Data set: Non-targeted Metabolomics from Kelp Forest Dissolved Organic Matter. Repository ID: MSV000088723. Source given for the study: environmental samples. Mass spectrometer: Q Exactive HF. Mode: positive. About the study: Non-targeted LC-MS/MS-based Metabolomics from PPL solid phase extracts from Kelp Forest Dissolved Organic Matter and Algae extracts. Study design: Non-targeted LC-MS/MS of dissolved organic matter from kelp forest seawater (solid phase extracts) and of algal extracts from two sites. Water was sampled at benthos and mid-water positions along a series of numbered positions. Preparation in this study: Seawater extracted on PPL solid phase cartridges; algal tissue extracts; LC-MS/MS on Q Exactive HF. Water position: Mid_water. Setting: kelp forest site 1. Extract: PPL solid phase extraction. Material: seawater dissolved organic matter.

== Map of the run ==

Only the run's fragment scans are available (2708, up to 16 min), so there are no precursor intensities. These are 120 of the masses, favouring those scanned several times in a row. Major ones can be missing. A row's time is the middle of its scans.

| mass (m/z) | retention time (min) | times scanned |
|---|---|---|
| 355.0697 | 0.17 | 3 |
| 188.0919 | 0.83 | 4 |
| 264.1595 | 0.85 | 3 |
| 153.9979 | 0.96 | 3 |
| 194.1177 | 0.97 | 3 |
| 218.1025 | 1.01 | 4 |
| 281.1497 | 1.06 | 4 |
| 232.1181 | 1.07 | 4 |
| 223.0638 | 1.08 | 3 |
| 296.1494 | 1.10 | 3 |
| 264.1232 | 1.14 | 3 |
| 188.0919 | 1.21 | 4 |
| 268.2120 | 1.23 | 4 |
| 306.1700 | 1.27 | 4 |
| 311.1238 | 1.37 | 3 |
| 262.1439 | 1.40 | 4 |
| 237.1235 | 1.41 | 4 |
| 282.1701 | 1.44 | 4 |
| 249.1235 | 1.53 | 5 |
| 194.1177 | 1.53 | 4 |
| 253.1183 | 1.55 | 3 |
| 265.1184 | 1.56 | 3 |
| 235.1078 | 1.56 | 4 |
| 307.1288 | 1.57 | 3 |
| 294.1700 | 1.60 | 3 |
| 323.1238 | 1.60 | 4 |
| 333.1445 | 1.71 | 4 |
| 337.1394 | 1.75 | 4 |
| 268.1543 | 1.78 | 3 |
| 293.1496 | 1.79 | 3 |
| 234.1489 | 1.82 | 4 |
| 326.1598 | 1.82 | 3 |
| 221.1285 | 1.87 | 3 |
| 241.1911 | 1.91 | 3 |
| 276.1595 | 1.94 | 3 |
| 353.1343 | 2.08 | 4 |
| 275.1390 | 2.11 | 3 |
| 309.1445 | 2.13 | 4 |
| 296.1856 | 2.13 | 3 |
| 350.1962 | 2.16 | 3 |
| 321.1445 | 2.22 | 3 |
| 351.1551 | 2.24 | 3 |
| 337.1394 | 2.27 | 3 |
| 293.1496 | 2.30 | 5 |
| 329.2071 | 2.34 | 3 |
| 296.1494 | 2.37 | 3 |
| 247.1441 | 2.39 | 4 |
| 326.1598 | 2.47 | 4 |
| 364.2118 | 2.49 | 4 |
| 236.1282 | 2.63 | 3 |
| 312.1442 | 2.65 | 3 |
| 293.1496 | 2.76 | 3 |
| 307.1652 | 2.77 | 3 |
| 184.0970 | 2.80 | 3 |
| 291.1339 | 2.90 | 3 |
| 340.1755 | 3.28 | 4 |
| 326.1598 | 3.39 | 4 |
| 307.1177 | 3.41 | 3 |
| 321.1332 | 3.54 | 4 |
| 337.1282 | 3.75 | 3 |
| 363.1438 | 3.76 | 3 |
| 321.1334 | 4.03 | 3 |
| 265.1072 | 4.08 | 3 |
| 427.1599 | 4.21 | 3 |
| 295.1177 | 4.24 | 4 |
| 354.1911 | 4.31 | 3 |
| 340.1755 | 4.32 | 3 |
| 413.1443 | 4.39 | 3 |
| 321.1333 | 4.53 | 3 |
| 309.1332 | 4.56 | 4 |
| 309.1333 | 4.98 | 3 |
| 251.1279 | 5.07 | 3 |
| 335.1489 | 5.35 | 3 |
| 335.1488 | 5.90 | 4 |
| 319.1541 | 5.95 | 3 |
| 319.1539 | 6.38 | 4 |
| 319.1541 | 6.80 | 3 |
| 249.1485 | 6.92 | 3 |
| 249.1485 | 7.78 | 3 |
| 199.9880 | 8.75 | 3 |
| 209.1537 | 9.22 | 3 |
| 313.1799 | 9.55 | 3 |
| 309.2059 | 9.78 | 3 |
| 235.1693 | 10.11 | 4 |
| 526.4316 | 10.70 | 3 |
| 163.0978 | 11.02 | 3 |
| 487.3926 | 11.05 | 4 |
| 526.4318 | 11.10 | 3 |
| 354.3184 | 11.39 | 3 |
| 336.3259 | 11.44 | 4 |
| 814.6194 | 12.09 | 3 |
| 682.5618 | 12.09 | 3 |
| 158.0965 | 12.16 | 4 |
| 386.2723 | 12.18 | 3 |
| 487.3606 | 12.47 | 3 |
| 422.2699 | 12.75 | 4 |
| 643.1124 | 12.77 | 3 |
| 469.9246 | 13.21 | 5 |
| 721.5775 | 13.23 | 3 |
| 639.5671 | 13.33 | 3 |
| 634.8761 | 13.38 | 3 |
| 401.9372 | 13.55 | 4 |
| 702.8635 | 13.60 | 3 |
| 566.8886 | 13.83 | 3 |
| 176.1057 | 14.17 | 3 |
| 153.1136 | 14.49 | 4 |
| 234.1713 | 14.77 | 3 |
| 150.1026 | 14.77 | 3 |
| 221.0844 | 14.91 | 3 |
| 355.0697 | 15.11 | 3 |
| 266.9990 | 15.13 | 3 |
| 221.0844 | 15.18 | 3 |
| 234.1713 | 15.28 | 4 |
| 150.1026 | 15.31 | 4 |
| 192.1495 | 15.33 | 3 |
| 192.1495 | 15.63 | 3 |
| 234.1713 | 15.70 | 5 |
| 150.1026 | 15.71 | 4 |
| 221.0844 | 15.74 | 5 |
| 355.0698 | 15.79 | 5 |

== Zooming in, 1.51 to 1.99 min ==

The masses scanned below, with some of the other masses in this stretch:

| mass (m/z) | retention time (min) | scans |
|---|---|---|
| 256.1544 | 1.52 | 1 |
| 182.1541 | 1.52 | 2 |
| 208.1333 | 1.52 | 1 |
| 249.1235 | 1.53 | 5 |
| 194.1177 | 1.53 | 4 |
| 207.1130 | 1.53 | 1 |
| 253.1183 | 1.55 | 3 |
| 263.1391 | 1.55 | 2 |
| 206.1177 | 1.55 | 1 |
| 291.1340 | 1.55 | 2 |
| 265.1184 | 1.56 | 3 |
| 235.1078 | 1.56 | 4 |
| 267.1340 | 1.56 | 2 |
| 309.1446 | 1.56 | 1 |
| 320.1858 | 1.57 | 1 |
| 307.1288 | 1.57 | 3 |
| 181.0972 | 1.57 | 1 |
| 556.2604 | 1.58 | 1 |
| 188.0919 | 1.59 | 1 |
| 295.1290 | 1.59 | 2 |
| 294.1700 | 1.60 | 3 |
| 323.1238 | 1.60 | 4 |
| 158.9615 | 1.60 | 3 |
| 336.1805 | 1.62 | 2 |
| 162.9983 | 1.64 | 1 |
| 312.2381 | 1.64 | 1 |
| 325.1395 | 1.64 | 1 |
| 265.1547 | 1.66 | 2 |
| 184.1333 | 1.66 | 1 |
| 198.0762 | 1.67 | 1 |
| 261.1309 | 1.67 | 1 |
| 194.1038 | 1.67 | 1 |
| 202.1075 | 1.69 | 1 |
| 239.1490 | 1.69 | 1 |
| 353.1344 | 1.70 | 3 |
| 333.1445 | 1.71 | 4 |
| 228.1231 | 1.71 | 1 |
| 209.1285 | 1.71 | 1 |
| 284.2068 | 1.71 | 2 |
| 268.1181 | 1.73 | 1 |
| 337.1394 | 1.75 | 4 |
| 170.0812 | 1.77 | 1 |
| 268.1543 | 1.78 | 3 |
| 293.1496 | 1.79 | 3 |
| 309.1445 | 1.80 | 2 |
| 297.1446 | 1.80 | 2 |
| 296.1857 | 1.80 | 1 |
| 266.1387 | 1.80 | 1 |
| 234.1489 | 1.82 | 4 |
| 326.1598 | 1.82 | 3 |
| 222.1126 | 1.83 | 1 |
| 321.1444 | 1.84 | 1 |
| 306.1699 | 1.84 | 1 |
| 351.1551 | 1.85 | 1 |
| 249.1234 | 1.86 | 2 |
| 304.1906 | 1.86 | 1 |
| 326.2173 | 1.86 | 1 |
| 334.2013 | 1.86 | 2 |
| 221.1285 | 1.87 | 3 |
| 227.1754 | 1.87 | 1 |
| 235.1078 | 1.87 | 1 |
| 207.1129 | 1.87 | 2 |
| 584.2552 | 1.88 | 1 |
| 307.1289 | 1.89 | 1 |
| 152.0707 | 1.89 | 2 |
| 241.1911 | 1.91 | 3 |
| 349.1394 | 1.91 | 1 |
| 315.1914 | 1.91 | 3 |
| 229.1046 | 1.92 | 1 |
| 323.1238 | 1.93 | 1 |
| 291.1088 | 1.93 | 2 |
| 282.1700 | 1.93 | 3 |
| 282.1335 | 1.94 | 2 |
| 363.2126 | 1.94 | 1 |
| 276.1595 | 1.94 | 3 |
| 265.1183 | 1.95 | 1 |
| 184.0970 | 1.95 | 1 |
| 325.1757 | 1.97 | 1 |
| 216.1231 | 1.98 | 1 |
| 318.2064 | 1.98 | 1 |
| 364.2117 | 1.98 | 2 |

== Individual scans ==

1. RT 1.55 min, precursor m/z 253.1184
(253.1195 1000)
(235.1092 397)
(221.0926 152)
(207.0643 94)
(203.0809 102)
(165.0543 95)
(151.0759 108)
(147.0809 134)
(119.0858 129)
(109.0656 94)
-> The ion is C12H17N2O4+.
Fragment ions: 109.0656 C7H9O+; 119.0858 C9H11+; 147.0809 C10H11O+; 151.0759 C9H11O2+; 165.0543 C9H9O3+ (loss of C3H8N2O); 221.0926 C11H13N2O3+ (loss of CH4O); 235.1092 C12H15N2O3+ (loss of H2O); 253.1195 C12H17N2O4+ (precursor)
Chance of each structure for C12H16N2O4 [M+H]+: decanedioyl diisocyanate, O=C=NC(=O)CCCCCCCCC(=O)N=C=O 0.08; CCC1(C2=CC(O)CCC2)C(=O)NC(=O)NC1=O 0.04; 3,8-diisocyanatodecane-2,9-dione, CC(=O)C(CCCCC(N=C=O)C(C)=O)N=C=O 0.04; 3-ethyl-2,5-pyrazinedipropanoic acid, CCc1nc(CCC(=O)O)cnc1CCC(=O)O 0.04; none of these 0.80

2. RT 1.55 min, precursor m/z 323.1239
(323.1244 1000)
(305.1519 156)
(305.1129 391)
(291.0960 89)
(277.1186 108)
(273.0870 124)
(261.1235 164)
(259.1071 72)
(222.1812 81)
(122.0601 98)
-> Tentative composition C15H19N2O6+.
Fragment ions: 122.0601 C7H8NO+; 261.1235 C14H17N2O3+ (loss of CH2O3); 273.0870 C14H13N2O4+; 277.1186 C14H17N2O4+ (loss of CH2O2); 305.1129 C15H17N2O5+ (loss of H2O); 323.1244 C15H19N2O6+ (precursor)

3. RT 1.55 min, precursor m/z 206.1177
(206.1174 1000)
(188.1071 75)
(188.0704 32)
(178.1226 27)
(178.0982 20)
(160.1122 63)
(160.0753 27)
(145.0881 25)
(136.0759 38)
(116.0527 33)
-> The ion is C12H16NO2+.
Fragment ions: 136.0759 C8H10NO+ (loss of C4H6O); 145.0881 C10H11N+•; 160.0753 C10H10NO+ (loss of C2H6O); 160.1122 C11H14N+ (loss of CH2O2); 178.1226 C11H16NO+ (loss of CO); 188.1071 C12H14NO+ (loss of H2O); 206.1174 C12H16NO2+ (precursor)

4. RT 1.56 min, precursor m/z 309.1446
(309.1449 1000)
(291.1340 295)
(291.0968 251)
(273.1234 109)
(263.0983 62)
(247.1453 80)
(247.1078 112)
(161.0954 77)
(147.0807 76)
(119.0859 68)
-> Likely formula C15H20N2O5 ([M+H]+, ion C15H21N2O5+).
Fragment ions: 119.0859 C9H11+; 147.0807 C10H11O+; 247.1078 C13H15N2O3+ (loss of C2H6O2); 247.1453 C14H19N2O2+ (loss of CH2O3); 273.1234 C15H17N2O3+ (loss of 2 H2O); 291.1340 C15H19N2O4+ (loss of H2O); 309.1449 C15H21N2O5+ (precursor)

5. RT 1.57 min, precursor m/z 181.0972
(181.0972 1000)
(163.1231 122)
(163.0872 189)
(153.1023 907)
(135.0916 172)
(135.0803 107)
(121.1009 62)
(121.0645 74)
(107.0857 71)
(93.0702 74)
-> The ion is C9H13N2O2+.
Fragment ions: 93.0702 C7H9+ (loss of C2H4N2O2); 107.0857 C8H11+ (loss of CH2N2O2); 121.0645 C8H9O+ (loss of CH4N2O); 135.0916 C8H11N2+ (loss of CH2O2); 153.1023 C8H13N2O+ (loss of CO); 163.0872 C9H11N2O+ (loss of H2O); 181.0972 C9H13N2O2+ (precursor)

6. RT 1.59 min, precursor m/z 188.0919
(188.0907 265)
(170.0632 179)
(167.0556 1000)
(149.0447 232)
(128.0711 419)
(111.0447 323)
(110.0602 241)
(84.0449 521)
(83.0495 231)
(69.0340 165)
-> The ion is C8H14NO4+.
Fragment ions: 69.0340 C4H5O+; 83.0495 C5H7O+; 84.0449 C4H6NO+; 110.0602 C6H8NO+ (loss of C2H6O3); 111.0447 C6H7O2+ (loss of C2H7NO2); 128.0711 C6H10NO2+ (loss of C2H4O2); 188.0907 C8H14NO4+ (precursor)

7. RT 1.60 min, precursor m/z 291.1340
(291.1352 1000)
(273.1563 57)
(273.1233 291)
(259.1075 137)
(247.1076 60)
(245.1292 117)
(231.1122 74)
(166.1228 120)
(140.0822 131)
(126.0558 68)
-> Likely formula C15H18N2O4 ([M+H]+, ion C15H19N2O4+).
Fragment ions: 126.0558 C6H8NO2+; 166.1228 C10H16NO+; 245.1292 C14H17N2O2+ (loss of CH2O2); 247.1076 C13H15N2O3+ (loss of C2H4O); 259.1075 C14H15N2O3+ (loss of CH4O); 273.1233 C15H17N2O3+ (loss of H2O); 291.1352 C15H19N2O4+ (precursor)

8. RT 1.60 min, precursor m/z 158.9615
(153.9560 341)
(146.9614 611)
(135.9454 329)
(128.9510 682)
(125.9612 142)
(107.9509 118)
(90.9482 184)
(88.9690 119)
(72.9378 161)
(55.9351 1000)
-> Likely salt cluster ion.

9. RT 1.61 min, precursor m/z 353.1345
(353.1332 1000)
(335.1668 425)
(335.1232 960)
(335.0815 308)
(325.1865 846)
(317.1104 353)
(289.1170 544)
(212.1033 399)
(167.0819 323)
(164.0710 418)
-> Tentative composition C16H21N2O7+.

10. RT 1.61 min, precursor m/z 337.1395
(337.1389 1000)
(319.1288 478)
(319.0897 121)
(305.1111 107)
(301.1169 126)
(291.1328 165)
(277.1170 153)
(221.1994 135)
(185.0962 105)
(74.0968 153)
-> Tentative composition C16H21N2O6+.
Fragment ions: 74.0968 C4H12N+; 185.0962 C13H13O+; 319.1288 C16H19N2O5+ (loss of H2O); 337.1389 C16H21N2O6+ (precursor)

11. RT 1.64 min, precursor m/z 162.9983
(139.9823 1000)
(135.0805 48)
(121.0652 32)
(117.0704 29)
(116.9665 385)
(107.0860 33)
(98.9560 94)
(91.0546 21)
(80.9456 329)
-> Likely inorganic or metal-containing ion.

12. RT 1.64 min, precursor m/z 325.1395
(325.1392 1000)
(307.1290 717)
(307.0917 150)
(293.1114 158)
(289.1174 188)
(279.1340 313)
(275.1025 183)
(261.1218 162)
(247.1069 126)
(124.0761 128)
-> Likely formula C15H20N2O6 ([M+H]+, ion C15H21N2O6+).
Fragment ions: 124.0761 C7H10NO+; 275.1025 C14H15N2O4+; 279.1340 C14H19N2O4+ (loss of CH2O2); 307.1290 C15H19N2O5+ (loss of H2O); 325.1392 C15H21N2O6+ (precursor)

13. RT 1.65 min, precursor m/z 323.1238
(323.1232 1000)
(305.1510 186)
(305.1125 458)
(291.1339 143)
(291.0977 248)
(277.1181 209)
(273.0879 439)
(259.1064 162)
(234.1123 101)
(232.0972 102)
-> The ion is C15H19N2O6+.
Fragment ions: 232.0972 C13H14NO3+ (loss of C2H5NO3); 234.1123 C13H16NO3+ (loss of C2H3NO3); 259.1064 C11H17NO6+•; 273.0879 C14H13N2O4+; 277.1181 C14H17N2O4+ (loss of CH2O2); 291.0977 C14H15N2O5+ (loss of CH4O); 323.1232 C15H19N2O6+ (precursor)

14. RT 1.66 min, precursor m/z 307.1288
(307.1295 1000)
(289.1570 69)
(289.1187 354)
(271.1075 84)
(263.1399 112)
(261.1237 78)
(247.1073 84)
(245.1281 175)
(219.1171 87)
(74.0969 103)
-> Appears at about the same time as scan 12, and the two masses fit one molecule, C15H20N2O6, as [M+H]+ there and [M+H-H2O]+ here. The ion is then C15H19N2O5+.
Fragment ions: 74.0969 C4H12N+; 245.1281 C14H17N2O2+ (loss of CH2O3); 247.1073 C13H15N2O3+ (loss of C2H4O2); 261.1237 C14H17N2O3+ (loss of CH2O2); 263.1399 C14H19N2O3+ (loss of CO2); 271.1075 C15H15N2O3+ (loss of 2 H2O); 289.1187 C15H17N2O4+ (loss of H2O); 307.1295 C15H19N2O5+ (precursor)

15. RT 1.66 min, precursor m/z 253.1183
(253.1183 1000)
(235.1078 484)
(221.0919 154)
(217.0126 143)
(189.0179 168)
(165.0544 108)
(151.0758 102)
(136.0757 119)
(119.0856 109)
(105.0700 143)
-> The ion is C12H17N2O4+.
Fragment ions: 105.0700 C8H9+; 119.0856 C9H11+; 136.0757 C8H10NO+; 151.0758 C9H11O2+; 165.0544 C9H9O3+ (loss of C3H8N2O); 221.0919 C11H13N2O3+ (loss of CH4O); 235.1078 C12H15N2O3+ (loss of H2O); 253.1183 C12H17N2O4+ (precursor)
Chance of each structure for C12H16N2O4 [M+H]+: 3-Hydroxyhexobarbital, CN1C(=O)N(O)C(=O)C(C)(C2=CCCCC2)C1=O 0.08; 3-ethyl-2,5-pyrazinedipropanoic acid, CCc1nc(CCC(=O)O)cnc1CCC(=O)O 0.06; none of these 0.86

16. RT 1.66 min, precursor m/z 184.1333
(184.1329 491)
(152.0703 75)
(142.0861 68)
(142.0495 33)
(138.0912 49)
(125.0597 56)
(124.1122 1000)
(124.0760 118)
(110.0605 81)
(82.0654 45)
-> The ion is C10H18NO2+.
Fragment ions: 82.0654 C5H8N+; 110.0605 C6H8NO+ (loss of C4H10O); 124.0760 C7H10NO+ (loss of C3H8O); 124.1122 C8H14N+ (loss of C2H4O2); 125.0597 C7H9O2+ (loss of C3H9N); 138.0912 C8H12NO+ (loss of C2H6O); 142.0861 C7H12NO2+ (loss of C3H6); 184.1329 C10H18NO2+ (precursor)

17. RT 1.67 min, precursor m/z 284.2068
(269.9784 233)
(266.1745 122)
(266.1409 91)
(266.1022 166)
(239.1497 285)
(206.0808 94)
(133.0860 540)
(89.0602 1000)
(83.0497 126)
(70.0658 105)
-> Likely formula C12H26O6 ([M+NH4]+, ion C12H30NO6+). This scan alone may not settle the call.
Fragment ions: 83.0497 C5H7O+; 89.0602 C4H9O2+; 133.0860 C6H13O3+; 239.1497 C10H23O6+ (loss of C2H7N)
Chance of each structure for C12H26O6 [M+NH4]+: 3,6,9,12,15-Pentaoxaheptadecan-1-ol, CCOCCOCCOCCOCCOCCO 0.49; none of these 0.51

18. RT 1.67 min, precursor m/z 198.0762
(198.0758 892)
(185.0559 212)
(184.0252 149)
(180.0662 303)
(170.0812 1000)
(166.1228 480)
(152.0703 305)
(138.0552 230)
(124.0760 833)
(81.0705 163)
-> The ion is C9H12NO4+.
Fragment ions: 81.0705 C6H9+; 124.0760 C7H10NO+ (loss of C2H2O3); 138.0552 C7H8NO2+ (loss of C2H4O2); 152.0703 C8H10NO2+ (loss of CH2O2); 170.0812 C8H12NO3+ (loss of CO); 180.0662 C9H10NO3+ (loss of H2O); 198.0758 C9H12NO4+ (precursor)

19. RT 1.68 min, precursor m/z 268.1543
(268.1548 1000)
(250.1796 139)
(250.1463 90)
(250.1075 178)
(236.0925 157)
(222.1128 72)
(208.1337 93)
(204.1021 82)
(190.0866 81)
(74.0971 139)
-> Likely formula C14H21NO4 ([M+H]+, ion C14H22NO4+).
Fragment ions: 74.0971 C4H12N+; 190.0866 C11H12NO2+; 204.1021 C12H14NO2+; 208.1337 C12H18NO2+ (loss of C2H4O2); 222.1128 C12H16NO3+ (loss of C2H6O); 268.1548 C14H22NO4+ (precursor)
Chance of each structure for C14H21NO4 [M+H]+: 3,5-diethoxycarbonyl-1,4-dihydrocollidine, CCOC(=O)C1=C(C)NC(C)=C(C(=O)OCC)C1C 0.31; CCCc1c(COC(C)=O)[nH]c(C(=O)OCC)c1C 0.03; none of these 0.66

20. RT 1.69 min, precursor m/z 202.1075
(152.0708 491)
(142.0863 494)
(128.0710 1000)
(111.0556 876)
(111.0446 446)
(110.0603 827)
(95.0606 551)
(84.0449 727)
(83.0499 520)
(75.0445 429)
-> The ion is C9H16NO4+.
Fragment ions: 75.0445 C3H7O2+; 83.0499 C5H7O+; 84.0449 C4H6NO+; 110.0603 C6H8NO+ (loss of C3H8O3); 111.0446 C6H7O2+ (loss of C3H9NO2); 128.0710 C6H10NO2+ (loss of C3H6O2); 142.0863 C7H12NO2+ (loss of C2H4O2); 152.0708 C8H10NO2+

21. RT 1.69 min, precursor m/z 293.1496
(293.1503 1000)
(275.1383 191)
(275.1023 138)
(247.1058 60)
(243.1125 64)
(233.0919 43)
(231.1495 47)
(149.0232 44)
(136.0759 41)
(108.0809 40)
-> The ion is C15H21N2O4+.
Fragment ions: 108.0809 C7H10N+; 136.0759 C8H10NO+; 149.0232 C8H5O3+; 231.1495 C14H19N2O+ (loss of CH2O3); 233.0919 C12H13N2O3+ (loss of C3H8O); 243.1125 C14H15N2O2+; 293.1503 C15H21N2O4+ (precursor)
Chance of each structure for C15H20N2O4 [M+H]+: Epiderstatin, CC1CC(C)C(O)=NC1=CC(=O)CC1CC(=O)N=C(O)C1 0.08; CC12C(=O)N3CCCN4C(=O)C1(C)C1(C)C4(O)OC3C21C 0.04; none of these 0.88

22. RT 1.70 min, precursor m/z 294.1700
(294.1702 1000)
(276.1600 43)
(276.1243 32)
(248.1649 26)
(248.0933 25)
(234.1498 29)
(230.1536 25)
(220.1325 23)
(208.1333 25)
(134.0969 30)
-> The ion is C16H24NO4+.
Fragment ions: 134.0969 C9H12N+; 208.1333 C12H18NO2+ (loss of C4H6O2); 230.1536 C15H20NO+ (loss of CH2O2 + H2O); 234.1498 C14H20NO2+ (loss of C2H4O2); 248.1649 C15H22NO2+ (loss of CH2O2); 276.1600 C16H22NO3+ (loss of H2O); 294.1702 C16H24NO4+ (precursor)

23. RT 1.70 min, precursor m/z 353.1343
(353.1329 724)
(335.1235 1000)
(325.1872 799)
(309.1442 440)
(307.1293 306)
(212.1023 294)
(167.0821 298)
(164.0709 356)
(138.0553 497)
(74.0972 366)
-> Likely formula C16H20N2O7 ([M+H]+, ion C16H21N2O7+).
Fragment ions: 74.0972 C4H12N+; 138.0553 C7H8NO2+; 164.0709 C9H10NO2+; 167.0821 C8H11N2O2+; 307.1293 C15H19N2O5+ (loss of CH2O2); 309.1442 C15H21N2O5+ (loss of CO2); 335.1235 C16H19N2O6+ (loss of H2O); 353.1329 C16H21N2O7+ (precursor)

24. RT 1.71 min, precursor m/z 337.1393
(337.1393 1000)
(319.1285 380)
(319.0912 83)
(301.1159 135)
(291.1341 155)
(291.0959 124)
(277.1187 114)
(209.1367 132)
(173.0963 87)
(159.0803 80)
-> Likely formula C16H20N2O6 ([M+H]+, ion C16H21N2O6+).
Fragment ions: 159.0803 C11H11O+; 173.0963 C12H13O+; 277.1187 C14H17N2O4+ (loss of C2H4O2); 291.1341 C15H19N2O4+ (loss of CH2O2); 337.1393 C16H21N2O6+ (precursor)

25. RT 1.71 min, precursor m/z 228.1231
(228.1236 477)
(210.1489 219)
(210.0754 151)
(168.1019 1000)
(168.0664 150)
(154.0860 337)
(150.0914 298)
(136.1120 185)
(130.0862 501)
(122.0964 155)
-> The ion is C11H18NO4+.
Fragment ions: 122.0964 C8H12N+; 130.0862 C6H12NO2+ (loss of C5H6O2); 136.1120 C9H14N+ (loss of C2H4O4); 150.0914 C9H12NO+ (loss of C2H6O3); 154.0860 C8H12NO2+ (loss of C3H6O2); 168.0664 C8H10NO3+ (loss of C3H8O); 168.1019 C9H14NO2+ (loss of C2H4O2); 228.1236 C11H18NO4+ (precursor)

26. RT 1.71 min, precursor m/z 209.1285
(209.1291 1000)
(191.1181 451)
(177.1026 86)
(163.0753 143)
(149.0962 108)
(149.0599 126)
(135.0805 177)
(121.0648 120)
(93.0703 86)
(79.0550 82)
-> The ion is C11H17N2O2+.
Fragment ions: 79.0550 C6H7+; 93.0703 C7H9+; 121.0648 C8H9O+ (loss of C3H8N2O); 135.0805 C9H11O+ (loss of C2H6N2O); 149.0599 C9H9O2+ (loss of C2H8N2); 149.0962 C10H13O+ (loss of CH4N2O); 163.0753 C10H11O2+ (loss of CH6N2); 177.1026 C10H13N2O+ (loss of CH4O); 191.1181 C11H15N2O+ (loss of H2O); 209.1291 C11H17N2O2+ (precursor)

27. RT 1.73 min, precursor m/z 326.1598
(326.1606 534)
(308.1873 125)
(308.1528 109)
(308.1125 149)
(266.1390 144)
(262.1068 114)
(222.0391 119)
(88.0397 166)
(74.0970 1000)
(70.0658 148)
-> Likely formula C16H23NO6 ([M+H]+, ion C16H24NO6+).
Fragment ions: 70.0658 C4H8N+; 74.0970 C4H12N+; 88.0397 C3H6NO2+; 266.1390 C14H20NO4+ (loss of C2H4O2); 326.1606 C16H24NO6+ (precursor)

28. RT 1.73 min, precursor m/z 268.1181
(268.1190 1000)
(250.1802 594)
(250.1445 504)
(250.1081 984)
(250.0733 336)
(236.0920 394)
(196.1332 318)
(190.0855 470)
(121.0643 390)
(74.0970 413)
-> The ion is C13H18NO5+.
Fragment ions: 74.0970 C4H12N+; 121.0643 C8H9O+; 196.1332 C11H18NO2+ (loss of C2O3); 236.0920 C12H14NO4+ (loss of CH4O); 250.1081 C13H16NO4+ (loss of H2O); 268.1190 C13H18NO5+ (precursor)

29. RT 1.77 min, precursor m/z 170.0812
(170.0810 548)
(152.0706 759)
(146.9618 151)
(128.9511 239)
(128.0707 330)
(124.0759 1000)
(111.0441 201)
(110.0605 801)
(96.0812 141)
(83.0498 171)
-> The ion is C8H12NO3+.
Fragment ions: 83.0498 C5H7O+ (loss of C3H5NO2); 96.0812 C6H10N+ (loss of C2H2O3); 110.0605 C6H8NO+ (loss of C2H4O2); 111.0441 C6H7O2+ (loss of C2H5NO); 124.0759 C7H10NO+ (loss of CH2O2); 128.0707 C6H10NO2+ (loss of C2H2O); 152.0706 C8H10NO2+ (loss of H2O); 170.0810 C8H12NO3+ (precursor)

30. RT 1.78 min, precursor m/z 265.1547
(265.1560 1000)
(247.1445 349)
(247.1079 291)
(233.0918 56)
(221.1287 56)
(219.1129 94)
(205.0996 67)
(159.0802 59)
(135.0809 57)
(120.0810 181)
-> The ion is C14H21N2O3+.
Fragment ions: 120.0810 C8H10N+; 135.0809 C9H11O+; 159.0802 C11H11O+; 219.1129 C12H15N2O2+ (loss of C2H6O); 221.1287 C12H17N2O2+ (loss of C2H4O); 247.1445 C14H19N2O2+ (loss of H2O); 265.1560 C14H21N2O3+ (precursor)
Chance of each structure for C14H20N2O3 [M+H]+: CC(C)C(NC(=O)CNCc1ccccc1)C(=O)O 0.15; none of these 0.85

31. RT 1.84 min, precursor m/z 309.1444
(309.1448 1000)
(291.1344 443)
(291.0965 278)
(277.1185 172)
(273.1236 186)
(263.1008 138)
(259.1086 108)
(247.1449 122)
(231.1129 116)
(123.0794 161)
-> The ion is C15H21N2O5+.
Fragment ions: 231.1129 C13H15N2O2+ (loss of C2H6O3); 247.1449 C14H19N2O2+ (loss of CH2O3); 259.1086 C14H15N2O3+; 273.1236 C15H17N2O3+ (loss of 2 H2O); 277.1185 C14H17N2O4+ (loss of CH4O); 291.1344 C15H19N2O4+ (loss of H2O); 309.1448 C15H21N2O5+ (precursor)

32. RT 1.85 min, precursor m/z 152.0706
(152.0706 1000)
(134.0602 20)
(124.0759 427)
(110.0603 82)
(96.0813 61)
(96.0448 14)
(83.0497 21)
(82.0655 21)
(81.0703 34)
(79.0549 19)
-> The ion is C8H10NO2+.
Fragment ions: 79.0549 C6H7+ (loss of C2H3NO2); 81.0703 C6H9+ (loss of C2HNO2); 82.0655 C5H8N+ (loss of C3H2O2); 83.0497 C5H7O+ (loss of C3H3NO); 96.0813 C6H10N+ (loss of C2O2); 110.0603 C6H8NO+ (loss of C2H2O); 124.0759 C7H10NO+ (loss of CO); 134.0602 C8H8NO+ (loss of H2O); 152.0706 C8H10NO2+ (precursor)

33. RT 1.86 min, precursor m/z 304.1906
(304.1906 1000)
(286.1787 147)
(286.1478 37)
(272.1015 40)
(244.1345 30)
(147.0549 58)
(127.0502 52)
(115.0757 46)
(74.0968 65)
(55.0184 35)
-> Low-mass fragments fit 115.0757 C6H11O2+, 74.0968 C4H12N+, 55.0184 C3H3O+.

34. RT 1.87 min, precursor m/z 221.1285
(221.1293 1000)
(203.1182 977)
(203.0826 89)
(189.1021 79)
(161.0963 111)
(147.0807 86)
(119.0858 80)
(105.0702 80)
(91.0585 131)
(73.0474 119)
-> Likely formula C12H16N2O2 ([M+H]+, ion C12H17N2O2+).
Fragment ions: 105.0702 C8H9+; 119.0858 C9H11+; 147.0807 C10H11O+ (loss of C2H6N2O); 161.0963 C11H13O+ (loss of CH4N2O); 189.1021 C11H13N2O+ (loss of CH4O); 203.1182 C12H15N2O+ (loss of H2O); 221.1293 C12H17N2O2+ (precursor)

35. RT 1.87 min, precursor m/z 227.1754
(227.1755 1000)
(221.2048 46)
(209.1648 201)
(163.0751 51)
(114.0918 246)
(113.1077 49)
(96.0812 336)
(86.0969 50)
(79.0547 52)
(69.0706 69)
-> The ion is C12H23N2O2+.
Fragment ions: 69.0706 C5H9+; 79.0547 C6H7+; 86.0969 C5H12N+; 96.0812 C6H10N+; 113.1077 C6H13N2+; 114.0918 C6H12NO+; 209.1648 C12H21N2O+ (loss of H2O); 227.1755 C12H23N2O2+ (precursor)

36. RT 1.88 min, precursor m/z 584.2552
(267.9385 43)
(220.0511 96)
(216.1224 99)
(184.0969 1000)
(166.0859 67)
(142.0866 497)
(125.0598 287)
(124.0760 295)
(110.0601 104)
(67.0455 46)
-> The ion is C24H42NO15+. Likely class: Organooxygen compounds.
Fragment ions: 110.0601 C6H8NO+; 124.0760 C7H10NO+; 125.0598 C7H9O2+; 142.0866 C7H12NO2+; 166.0859 C9H12NO2+; 184.0969 C9H14NO3+

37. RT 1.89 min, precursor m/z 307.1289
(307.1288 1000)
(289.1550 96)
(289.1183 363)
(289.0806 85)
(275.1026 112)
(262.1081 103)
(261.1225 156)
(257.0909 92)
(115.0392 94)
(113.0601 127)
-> The ion is C15H19N2O5+.
Fragment ions: 113.0601 C6H9O2+; 115.0392 C5H7O3+; 262.1081 C14H16NO4+ (loss of CH3NO); 275.1026 C14H15N2O4+ (loss of CH4O); 289.1183 C15H17N2O4+ (loss of H2O); 307.1288 C15H19N2O5+ (precursor)

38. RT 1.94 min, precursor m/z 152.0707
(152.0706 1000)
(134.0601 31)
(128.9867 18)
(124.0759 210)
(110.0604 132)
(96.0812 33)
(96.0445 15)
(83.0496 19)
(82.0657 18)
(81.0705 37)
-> The ion is C8H10NO2+.
Fragment ions: 81.0705 C6H9+ (loss of C2HNO2); 82.0657 C5H8N+ (loss of C3H2O2); 83.0496 C5H7O+ (loss of C3H3NO); 96.0445 C5H6NO+ (loss of C3H4O); 96.0812 C6H10N+ (loss of C2O2); 110.0604 C6H8NO+ (loss of C2H2O); 124.0759 C7H10NO+ (loss of CO); 134.0601 C8H8NO+ (loss of H2O); 152.0706 C8H10NO2+ (precursor)

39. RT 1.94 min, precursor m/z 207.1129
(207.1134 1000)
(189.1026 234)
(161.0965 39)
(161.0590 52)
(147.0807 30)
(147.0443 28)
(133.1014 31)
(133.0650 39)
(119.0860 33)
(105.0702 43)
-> The ion is C11H15N2O2+.
Fragment ions: 105.0702 C8H9+; 119.0860 C9H11+ (loss of C2H4N2O2); 133.0650 C9H9O+ (loss of C2H6N2O); 133.1014 C10H13+ (loss of CH2N2O2); 147.0443 C9H7O2+ (loss of C2H8N2); 147.0807 C10H11O+ (loss of CH4N2O); 189.1026 C11H13N2O+ (loss of H2O); 207.1134 C11H15N2O2+ (precursor)

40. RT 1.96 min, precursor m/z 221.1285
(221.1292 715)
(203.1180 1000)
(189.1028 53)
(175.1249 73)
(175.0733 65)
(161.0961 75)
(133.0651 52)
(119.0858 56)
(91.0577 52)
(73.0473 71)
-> Likely formula C12H16N2O2 ([M+H]+, ion C12H17N2O2+).
Fragment ions: 119.0858 C9H11+; 133.0651 C9H9O+ (loss of C3H8N2O); 161.0961 C11H13O+ (loss of CH4N2O); 189.1028 C11H13N2O+ (loss of CH4O); 203.1180 C12H15N2O+ (loss of H2O); 221.1292 C12H17N2O2+ (precursor)

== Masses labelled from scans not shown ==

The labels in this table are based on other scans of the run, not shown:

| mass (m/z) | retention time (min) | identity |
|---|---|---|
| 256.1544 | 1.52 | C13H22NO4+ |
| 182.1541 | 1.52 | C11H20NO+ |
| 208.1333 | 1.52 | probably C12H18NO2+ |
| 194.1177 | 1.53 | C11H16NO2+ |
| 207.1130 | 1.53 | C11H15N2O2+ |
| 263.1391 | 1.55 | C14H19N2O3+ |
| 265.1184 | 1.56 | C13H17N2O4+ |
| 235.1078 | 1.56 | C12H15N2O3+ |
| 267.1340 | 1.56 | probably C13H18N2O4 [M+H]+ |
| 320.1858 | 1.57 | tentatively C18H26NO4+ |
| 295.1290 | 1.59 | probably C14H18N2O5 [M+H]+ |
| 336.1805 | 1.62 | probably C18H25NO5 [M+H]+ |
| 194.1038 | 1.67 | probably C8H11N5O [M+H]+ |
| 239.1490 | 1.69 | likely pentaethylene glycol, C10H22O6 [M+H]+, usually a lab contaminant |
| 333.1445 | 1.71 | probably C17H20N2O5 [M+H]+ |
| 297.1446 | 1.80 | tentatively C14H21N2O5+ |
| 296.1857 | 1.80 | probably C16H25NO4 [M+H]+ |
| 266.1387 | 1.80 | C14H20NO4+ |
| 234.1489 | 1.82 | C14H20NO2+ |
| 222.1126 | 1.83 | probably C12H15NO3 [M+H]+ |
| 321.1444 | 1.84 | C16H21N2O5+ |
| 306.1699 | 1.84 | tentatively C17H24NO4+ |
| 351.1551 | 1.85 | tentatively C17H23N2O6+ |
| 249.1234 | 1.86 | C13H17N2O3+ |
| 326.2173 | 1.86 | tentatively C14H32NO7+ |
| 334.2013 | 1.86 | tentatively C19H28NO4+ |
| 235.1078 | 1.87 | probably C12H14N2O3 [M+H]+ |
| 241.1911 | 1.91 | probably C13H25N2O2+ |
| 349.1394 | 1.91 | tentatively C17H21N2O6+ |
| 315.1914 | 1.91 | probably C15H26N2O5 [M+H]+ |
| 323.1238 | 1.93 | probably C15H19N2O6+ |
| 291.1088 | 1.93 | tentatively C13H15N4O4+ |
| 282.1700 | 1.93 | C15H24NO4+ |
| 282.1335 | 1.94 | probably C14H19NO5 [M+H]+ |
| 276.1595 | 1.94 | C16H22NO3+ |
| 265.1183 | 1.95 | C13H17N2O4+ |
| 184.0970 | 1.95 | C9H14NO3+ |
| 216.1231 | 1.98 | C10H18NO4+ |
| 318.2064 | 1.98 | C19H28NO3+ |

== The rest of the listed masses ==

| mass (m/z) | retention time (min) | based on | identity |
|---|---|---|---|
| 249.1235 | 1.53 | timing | probably [M+H-H2O]+ of the molecule that gives 267.1340 (C13H18N2O4) |
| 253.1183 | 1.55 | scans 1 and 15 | C12H17N2O4+ |
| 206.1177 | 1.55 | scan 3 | C12H16NO2+ |
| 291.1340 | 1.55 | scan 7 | probably C15H18N2O4 [M+H]+ |
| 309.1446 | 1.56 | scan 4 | probably C15H20N2O5 [M+H]+ |
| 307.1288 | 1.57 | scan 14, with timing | probably [M+H-H2O]+ of the molecule that gives 325.1395 (C15H20N2O6) |
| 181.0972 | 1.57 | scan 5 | C9H13N2O2+ |
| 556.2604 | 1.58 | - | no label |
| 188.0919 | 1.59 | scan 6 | C8H14NO4+ |
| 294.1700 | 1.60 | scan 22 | C16H24NO4+ |
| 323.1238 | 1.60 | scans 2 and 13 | tentatively C15H19N2O6+ |
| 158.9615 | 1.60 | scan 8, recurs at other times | probably a salt cluster ion (perhaps background, or a peak's tail) |
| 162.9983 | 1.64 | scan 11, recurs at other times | probably an inorganic or metal-containing ion (perhaps background, or a peak's tail) |
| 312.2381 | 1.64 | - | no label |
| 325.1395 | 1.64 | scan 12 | probably C15H20N2O6 [M+H]+ |
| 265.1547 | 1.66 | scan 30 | C14H21N2O3+ |
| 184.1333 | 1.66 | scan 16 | C10H18NO2+ |
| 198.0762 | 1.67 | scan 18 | C9H12NO4+ |
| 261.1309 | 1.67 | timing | probably [M+Na]+ of the molecule that gives 239.1490 (likely pentaethylene glycol), usually a lab contaminant |
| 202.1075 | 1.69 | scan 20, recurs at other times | C9H16NO4+ (perhaps background, or a peak's tail) |
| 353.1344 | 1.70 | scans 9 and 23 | probably C16H20N2O7 [M+H]+ |
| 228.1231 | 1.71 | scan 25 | C11H18NO4+ |
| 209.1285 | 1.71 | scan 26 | C11H17N2O2+ |
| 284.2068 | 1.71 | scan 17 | probably C12H26O6 [M+NH4]+, in a PEG-type series, so probably a contaminant |
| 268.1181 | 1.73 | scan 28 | C13H18NO5+ |
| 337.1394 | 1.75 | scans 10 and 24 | probably C16H20N2O6 [M+H]+ |
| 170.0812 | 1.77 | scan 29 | C8H12NO3+ |
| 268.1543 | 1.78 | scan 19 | probably C14H21NO4 [M+H]+ |
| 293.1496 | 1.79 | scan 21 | C15H21N2O4+ |
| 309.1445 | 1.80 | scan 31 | C15H21N2O5+ |
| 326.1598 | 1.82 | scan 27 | probably C16H23NO6 [M+H]+ |
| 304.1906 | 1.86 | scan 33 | no label |
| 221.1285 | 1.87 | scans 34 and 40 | probably C12H16N2O2 [M+H]+ |
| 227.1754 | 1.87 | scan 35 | C12H23N2O2+ |
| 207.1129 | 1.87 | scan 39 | C11H15N2O2+ |
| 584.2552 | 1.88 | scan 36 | C24H42NO15+ |
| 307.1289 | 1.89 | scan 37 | C15H19N2O5+ |
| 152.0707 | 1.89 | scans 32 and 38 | C8H10NO2+ |
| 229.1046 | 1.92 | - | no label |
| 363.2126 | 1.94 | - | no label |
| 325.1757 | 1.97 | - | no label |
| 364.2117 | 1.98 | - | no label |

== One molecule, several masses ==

- At 1.56 min, 2 masses probably come from one molecule, C13H18N2O4: 267.1340 [M+H]+ and 249.1235 [M+H-H2O]+.
- At 1.64 min, 2 masses probably come from one molecule, C15H20N2O6: 325.1395 [M+H]+ and 307.1288 [M+H-H2O]+.
- At 1.69 min, 2 masses probably come from one molecule, likely pentaethylene glycol (C10H22O6), usually a lab contaminant: 239.1490 [M+H]+ and 261.1309 [M+Na]+.